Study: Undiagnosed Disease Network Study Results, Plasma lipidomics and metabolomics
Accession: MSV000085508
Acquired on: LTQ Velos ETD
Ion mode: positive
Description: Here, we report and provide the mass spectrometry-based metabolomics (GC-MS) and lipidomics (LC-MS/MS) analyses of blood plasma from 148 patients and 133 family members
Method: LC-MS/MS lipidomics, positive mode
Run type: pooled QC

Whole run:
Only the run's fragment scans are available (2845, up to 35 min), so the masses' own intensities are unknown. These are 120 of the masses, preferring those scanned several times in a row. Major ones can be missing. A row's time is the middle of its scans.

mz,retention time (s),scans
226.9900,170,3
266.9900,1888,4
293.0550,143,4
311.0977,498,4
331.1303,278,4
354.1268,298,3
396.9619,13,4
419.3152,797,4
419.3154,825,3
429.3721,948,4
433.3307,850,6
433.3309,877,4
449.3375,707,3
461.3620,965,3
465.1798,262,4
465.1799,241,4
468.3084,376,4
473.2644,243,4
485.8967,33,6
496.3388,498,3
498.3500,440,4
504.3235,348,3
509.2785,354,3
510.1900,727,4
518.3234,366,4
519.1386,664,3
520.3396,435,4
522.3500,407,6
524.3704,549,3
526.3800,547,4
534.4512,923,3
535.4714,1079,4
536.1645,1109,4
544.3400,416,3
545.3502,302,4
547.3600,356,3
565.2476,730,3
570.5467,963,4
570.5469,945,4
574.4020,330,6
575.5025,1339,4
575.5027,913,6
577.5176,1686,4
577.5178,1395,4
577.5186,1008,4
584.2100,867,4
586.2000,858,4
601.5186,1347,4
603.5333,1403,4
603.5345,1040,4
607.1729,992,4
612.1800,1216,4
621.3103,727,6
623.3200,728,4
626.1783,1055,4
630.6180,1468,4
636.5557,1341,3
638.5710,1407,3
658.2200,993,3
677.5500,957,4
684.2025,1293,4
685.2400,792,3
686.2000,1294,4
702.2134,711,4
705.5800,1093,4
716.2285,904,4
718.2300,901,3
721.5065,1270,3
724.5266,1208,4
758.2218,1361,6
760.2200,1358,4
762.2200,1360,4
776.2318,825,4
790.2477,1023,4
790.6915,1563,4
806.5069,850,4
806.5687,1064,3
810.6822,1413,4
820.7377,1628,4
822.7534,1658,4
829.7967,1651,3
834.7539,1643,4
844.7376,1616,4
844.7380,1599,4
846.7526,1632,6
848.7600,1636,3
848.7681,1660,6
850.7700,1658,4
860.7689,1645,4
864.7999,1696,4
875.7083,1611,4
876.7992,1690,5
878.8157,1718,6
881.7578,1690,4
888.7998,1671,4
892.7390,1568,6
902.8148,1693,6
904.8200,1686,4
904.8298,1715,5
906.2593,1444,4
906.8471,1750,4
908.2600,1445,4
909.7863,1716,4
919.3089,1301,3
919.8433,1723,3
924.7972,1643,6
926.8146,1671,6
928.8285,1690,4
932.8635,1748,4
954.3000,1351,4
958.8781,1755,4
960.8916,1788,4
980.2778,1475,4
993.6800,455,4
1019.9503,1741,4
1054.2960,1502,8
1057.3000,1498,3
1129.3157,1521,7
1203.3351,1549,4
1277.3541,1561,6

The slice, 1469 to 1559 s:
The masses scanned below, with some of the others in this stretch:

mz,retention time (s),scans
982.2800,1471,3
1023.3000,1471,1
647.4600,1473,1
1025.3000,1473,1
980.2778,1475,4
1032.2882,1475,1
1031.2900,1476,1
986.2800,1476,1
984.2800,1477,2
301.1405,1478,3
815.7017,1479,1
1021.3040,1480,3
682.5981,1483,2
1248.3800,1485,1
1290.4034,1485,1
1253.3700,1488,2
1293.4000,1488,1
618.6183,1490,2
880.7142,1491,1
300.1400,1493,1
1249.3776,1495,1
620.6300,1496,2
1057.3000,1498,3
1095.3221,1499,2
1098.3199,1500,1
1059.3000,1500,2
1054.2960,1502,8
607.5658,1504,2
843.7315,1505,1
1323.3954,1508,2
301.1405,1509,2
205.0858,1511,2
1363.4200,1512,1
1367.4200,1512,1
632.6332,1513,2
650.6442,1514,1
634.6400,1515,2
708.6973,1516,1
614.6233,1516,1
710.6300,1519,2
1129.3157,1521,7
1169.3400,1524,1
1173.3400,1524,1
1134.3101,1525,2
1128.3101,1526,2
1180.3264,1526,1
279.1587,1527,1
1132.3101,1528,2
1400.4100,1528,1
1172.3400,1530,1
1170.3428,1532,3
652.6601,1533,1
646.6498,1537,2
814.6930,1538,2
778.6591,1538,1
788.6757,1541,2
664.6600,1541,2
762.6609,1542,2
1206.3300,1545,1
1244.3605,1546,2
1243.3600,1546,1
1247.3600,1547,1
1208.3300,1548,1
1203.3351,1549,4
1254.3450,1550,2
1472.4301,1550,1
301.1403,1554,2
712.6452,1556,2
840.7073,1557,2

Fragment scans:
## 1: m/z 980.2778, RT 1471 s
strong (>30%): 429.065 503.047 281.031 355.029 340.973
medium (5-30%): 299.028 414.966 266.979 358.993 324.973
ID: Reads as siloxane background ion. A better scan would help confirm this. Confidence 0.93.

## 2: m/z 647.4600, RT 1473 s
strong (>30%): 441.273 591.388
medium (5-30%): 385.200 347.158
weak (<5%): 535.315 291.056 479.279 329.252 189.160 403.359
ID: Ion formula probably C42H64O3P+. A better scan would help confirm this. Some main peaks are unassigned, so the spectrum may be mixed.

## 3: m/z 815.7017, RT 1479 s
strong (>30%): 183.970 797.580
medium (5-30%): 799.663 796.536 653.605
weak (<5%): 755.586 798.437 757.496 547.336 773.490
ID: Ion formula probably C47H96N2O6P+. A better scan would help confirm this. Some main peaks are unassigned, so the spectrum may be mixed.

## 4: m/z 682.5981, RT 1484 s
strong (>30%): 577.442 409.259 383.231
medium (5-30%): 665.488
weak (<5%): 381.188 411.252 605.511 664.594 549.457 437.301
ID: Composition C41H80NO6+; not identified further. A better scan would help confirm this. Some main peaks are unassigned, so the spectrum may be mixed.

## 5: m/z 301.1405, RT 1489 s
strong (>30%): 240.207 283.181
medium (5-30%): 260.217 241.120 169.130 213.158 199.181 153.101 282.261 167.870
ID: Composition C16H22NaO4+; not identified further. This ion alone may not settle the call. Some main peaks are unassigned, so the spectrum may be mixed.

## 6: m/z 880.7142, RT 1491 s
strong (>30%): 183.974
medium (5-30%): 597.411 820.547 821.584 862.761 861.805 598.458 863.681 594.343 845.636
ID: Ion formula probably C52H99NO7P+. A better scan would help confirm this.

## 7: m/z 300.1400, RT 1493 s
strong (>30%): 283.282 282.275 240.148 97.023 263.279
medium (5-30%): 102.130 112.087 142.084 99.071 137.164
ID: Unknown.

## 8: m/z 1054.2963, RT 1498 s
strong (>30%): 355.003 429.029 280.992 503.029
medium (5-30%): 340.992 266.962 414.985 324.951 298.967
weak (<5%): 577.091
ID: Reads as siloxane background ion. A better scan would help confirm this. Confidence 0.93.

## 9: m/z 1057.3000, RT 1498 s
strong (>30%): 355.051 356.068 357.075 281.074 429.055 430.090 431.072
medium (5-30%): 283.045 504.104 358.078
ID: Reads as siloxane background ion. A better scan would help confirm this. Confidence 0.93.

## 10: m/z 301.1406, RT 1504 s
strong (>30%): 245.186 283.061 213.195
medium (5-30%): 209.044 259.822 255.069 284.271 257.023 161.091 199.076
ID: Composition C16H22NaO4+; not identified further. This ion alone may not settle the call. Some main peaks are unassigned, so the spectrum may be mixed.

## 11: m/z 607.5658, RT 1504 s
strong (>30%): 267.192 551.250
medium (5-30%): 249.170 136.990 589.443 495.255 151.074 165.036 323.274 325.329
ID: Ion formula probably C39H75O4+. A better scan would help confirm this. Some main peaks are unassigned, so the spectrum may be mixed.

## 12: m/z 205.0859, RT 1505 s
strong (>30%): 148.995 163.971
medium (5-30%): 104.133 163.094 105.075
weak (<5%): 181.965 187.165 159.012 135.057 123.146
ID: Ion formula probably C12H13O3+. A better scan would help confirm this. Some main peaks are unassigned, so the spectrum may be mixed.

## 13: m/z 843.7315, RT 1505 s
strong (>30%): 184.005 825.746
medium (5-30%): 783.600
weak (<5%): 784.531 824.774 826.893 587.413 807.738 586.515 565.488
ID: Ion formula probably C49H100N2O6P+. A better scan would help confirm this.

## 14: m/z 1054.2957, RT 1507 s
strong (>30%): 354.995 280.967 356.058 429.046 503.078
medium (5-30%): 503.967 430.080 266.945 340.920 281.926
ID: Reads as siloxane background ion. A better scan would help confirm this. Confidence 0.93.

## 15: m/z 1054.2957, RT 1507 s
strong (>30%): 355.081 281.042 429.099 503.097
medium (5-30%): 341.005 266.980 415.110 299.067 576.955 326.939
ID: Reads as siloxane background ion. A better scan would help confirm this. Confidence 0.93.

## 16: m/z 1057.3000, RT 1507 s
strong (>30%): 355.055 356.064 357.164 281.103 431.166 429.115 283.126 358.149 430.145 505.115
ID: Reads as siloxane background ion. A better scan would help confirm this. Confidence 0.92.

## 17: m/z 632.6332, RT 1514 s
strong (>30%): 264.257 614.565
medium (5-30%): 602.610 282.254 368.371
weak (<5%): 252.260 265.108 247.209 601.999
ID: Ion formula probably C42H82NO2+. A better scan would help confirm this. Some main peaks are unassigned, so the spectrum may be mixed.

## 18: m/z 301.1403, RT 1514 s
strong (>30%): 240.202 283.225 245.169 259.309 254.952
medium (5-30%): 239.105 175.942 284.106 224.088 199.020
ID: Composition C16H22NaO4+; not identified further. This ion alone may not settle the call. Some main peaks are unassigned, so the spectrum may be mixed.

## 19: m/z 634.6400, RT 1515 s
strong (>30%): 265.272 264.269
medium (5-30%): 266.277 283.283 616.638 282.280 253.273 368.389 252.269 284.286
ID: Ion formula probably C42H82NO2+. The selected precursor is its M+2 isotope peak.

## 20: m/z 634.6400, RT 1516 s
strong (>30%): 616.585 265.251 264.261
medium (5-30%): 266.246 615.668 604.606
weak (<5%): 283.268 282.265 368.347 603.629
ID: Ion formula probably C42H82NO2+. The selected precursor is its M+2 isotope peak.

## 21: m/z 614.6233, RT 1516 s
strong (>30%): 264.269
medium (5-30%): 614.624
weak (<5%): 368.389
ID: Probably Cer 42:1;O2, C42H83NO3, as [M+H-2H2O]+. Confidence 0.88.
Fragment ions: 264.269 C18H34N+; 614.624 C42H80NO+ precursor

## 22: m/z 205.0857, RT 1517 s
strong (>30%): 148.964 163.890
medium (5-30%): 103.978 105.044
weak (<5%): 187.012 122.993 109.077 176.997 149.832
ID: Ion formula probably C12H13O3+. A better scan would help confirm this. Some main peaks are unassigned, so the spectrum may be mixed.

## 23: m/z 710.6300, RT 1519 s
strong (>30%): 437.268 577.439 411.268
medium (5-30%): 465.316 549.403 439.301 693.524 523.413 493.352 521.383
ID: Composition C43H84NO6+; not identified further. A better scan would help confirm this. Some main peaks are unassigned, so the spectrum may be mixed.

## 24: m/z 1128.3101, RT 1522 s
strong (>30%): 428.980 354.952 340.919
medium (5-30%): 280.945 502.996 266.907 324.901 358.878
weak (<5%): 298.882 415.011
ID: Reads as siloxane background ion. A better scan would help confirm this. Confidence 0.93.

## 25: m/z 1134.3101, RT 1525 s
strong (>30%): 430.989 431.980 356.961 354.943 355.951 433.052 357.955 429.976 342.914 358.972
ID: Reads as siloxane background ion. A better scan would help confirm this. Confidence 0.93.

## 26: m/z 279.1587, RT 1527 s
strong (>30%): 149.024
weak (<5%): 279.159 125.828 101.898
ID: Ion C16H23O4+, likely [M+H]+ of C16H22O4; structure open. Confidence 0.79. Likely class: Benzene and substituted derivatives.
Ranked candidates for C16H22O4 [M+H]+: Dibutyl phthalate, CCCCOC(=O)c1ccccc1C(=O)OCCCC: 27%; Diisobutyl phthalate, CC(C)COC(=O)c1ccccc1C(=O)OCC(C)C: 6%; Octyl hydrogen phthalate, CCCCCCCCOC(=O)c1ccccc1C(=O)O: 6%; not listed: 61%
Fragment ions: 149.024 C8H5O3+; 279.159 C16H23O4+ precursor

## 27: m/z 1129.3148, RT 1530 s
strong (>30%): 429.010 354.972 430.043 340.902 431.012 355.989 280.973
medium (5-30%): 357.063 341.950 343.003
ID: Reads as siloxane background ion. A better scan would help confirm this. Confidence 0.93.

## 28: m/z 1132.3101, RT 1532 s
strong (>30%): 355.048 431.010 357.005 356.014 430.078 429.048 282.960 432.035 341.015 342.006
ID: Reads as siloxane background ion. A better scan would help confirm this. Confidence 0.93.

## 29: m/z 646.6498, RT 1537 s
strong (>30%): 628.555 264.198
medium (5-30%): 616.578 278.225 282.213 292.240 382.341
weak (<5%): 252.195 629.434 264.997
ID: Composition C43H84NO2+; not identified further. A better scan would help confirm this. Some main peaks are unassigned, so the spectrum may be mixed.

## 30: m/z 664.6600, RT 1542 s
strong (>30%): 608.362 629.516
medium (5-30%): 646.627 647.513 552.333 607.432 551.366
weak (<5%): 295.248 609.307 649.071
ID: Ion formula probably C43H86NO3+. Some main peaks are unassigned, so the spectrum may be mixed.

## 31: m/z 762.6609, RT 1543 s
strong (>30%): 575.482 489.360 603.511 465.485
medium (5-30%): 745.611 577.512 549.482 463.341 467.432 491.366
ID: Composition C47H88NO6+; not identified further. A better scan would help confirm this. Some main peaks are unassigned, so the spectrum may be mixed.

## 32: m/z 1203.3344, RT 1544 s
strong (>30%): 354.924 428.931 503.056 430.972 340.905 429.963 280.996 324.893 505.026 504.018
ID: Reads as siloxane background ion. A better scan would help confirm this. Confidence 0.93.

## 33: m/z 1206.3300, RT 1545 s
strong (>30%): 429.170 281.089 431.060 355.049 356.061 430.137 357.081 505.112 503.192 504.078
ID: Reads as siloxane background ion. A better scan would help confirm this. Confidence 0.93.

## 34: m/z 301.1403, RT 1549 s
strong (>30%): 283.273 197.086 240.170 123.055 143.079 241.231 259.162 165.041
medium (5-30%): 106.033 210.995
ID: Ion formula probably C16H22NaO4+. A better scan would help confirm this. Some main peaks are unassigned, so the spectrum may be mixed.

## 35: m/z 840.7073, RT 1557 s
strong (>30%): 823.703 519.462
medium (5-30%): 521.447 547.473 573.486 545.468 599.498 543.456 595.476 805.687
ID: Ion formula probably C53H94NO6+. Confidence 0.80.
Fragment ions: 519.462 C30H63O6+; 547.473 C35H63O4+; 573.486 C37H65O4+; 823.703 C53H93NO5+•

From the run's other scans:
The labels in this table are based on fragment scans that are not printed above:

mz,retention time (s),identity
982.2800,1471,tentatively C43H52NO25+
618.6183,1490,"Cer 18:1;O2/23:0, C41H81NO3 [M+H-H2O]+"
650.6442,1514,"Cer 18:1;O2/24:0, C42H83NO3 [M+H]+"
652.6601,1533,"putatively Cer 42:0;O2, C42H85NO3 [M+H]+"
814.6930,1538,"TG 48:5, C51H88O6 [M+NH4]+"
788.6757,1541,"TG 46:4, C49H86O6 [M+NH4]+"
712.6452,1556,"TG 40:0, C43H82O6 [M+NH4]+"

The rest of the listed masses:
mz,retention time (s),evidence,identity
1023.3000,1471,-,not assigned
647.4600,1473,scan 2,tentatively C42H64O3P+ (the spectrum may be mixed)
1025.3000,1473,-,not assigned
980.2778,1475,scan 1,probably a siloxane background ion
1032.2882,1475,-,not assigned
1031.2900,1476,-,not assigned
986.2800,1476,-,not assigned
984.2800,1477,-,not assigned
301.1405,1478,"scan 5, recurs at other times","probably C16H22NaO4+ (the spectrum may be mixed) (perhaps background, or a peak's tail)"
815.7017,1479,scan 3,tentatively C47H96N2O6P+ (the spectrum may be mixed)
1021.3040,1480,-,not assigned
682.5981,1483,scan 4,probably C41H80NO6+ (the spectrum may be mixed)
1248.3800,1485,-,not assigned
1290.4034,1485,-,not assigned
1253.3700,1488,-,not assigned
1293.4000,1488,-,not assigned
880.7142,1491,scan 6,tentatively C52H99NO7P+
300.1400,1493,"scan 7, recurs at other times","not assigned (perhaps background, or a peak's tail)"
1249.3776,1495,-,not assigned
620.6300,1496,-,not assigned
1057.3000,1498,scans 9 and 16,probably a siloxane background ion
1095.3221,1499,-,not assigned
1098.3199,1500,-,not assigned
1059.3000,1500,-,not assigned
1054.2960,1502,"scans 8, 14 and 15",probably a siloxane background ion
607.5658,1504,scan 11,tentatively C39H75O4+ (the spectrum may be mixed)
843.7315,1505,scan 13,tentatively C49H100N2O6P+
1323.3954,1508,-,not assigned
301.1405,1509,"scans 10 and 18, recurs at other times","probably C16H22NaO4+ (the spectrum may be mixed) (perhaps background, or a peak's tail)"
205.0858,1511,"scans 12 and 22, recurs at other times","tentatively C12H13O3+ (the spectrum may be mixed) (perhaps background, or a peak's tail)"
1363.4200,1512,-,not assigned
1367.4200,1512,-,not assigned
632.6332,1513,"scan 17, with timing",probably [M+H-H2O]+ of the molecule that gives 650.6442 (Cer 18:1;O2/24:0)
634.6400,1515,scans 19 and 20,perhaps an isotope peak of C42H82NO2+
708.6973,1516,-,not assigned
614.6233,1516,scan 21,"likely Cer 42:1;O2, C42H83NO3 [M+H-2H2O]+"
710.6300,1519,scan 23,probably C43H84NO6+ (the spectrum may be mixed)
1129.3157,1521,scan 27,probably a siloxane background ion
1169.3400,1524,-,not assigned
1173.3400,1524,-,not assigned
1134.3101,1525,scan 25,probably a siloxane background ion
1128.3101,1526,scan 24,probably a siloxane background ion
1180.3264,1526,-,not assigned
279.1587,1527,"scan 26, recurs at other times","probably C16H22O4 [M+H]+ (perhaps background, or a peak's tail)"
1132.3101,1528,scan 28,probably a siloxane background ion
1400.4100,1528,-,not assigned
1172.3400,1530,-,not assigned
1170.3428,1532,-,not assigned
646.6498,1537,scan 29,probably C43H84NO2+ (the spectrum may be mixed)
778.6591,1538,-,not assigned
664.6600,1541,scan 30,tentatively C43H86NO3+ (the spectrum may be mixed)
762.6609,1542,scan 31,probably C47H88NO6+ (the spectrum may be mixed)
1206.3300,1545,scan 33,probably a siloxane background ion
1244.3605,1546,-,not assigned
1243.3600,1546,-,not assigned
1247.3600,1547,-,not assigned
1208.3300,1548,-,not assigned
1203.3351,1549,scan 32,probably a siloxane background ion
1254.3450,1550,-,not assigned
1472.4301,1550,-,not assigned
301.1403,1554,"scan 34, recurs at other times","tentatively C16H22NaO4+ (the spectrum may be mixed) (perhaps background, or a peak's tail)"
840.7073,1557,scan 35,tentatively C53H94NO6+

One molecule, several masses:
- At 1514 s, 2 masses probably come from one molecule, Cer 18:1;O2/24:0 (C42H83NO3): 650.6442 [M+H]+ and 632.6332 [M+H-H2O]+.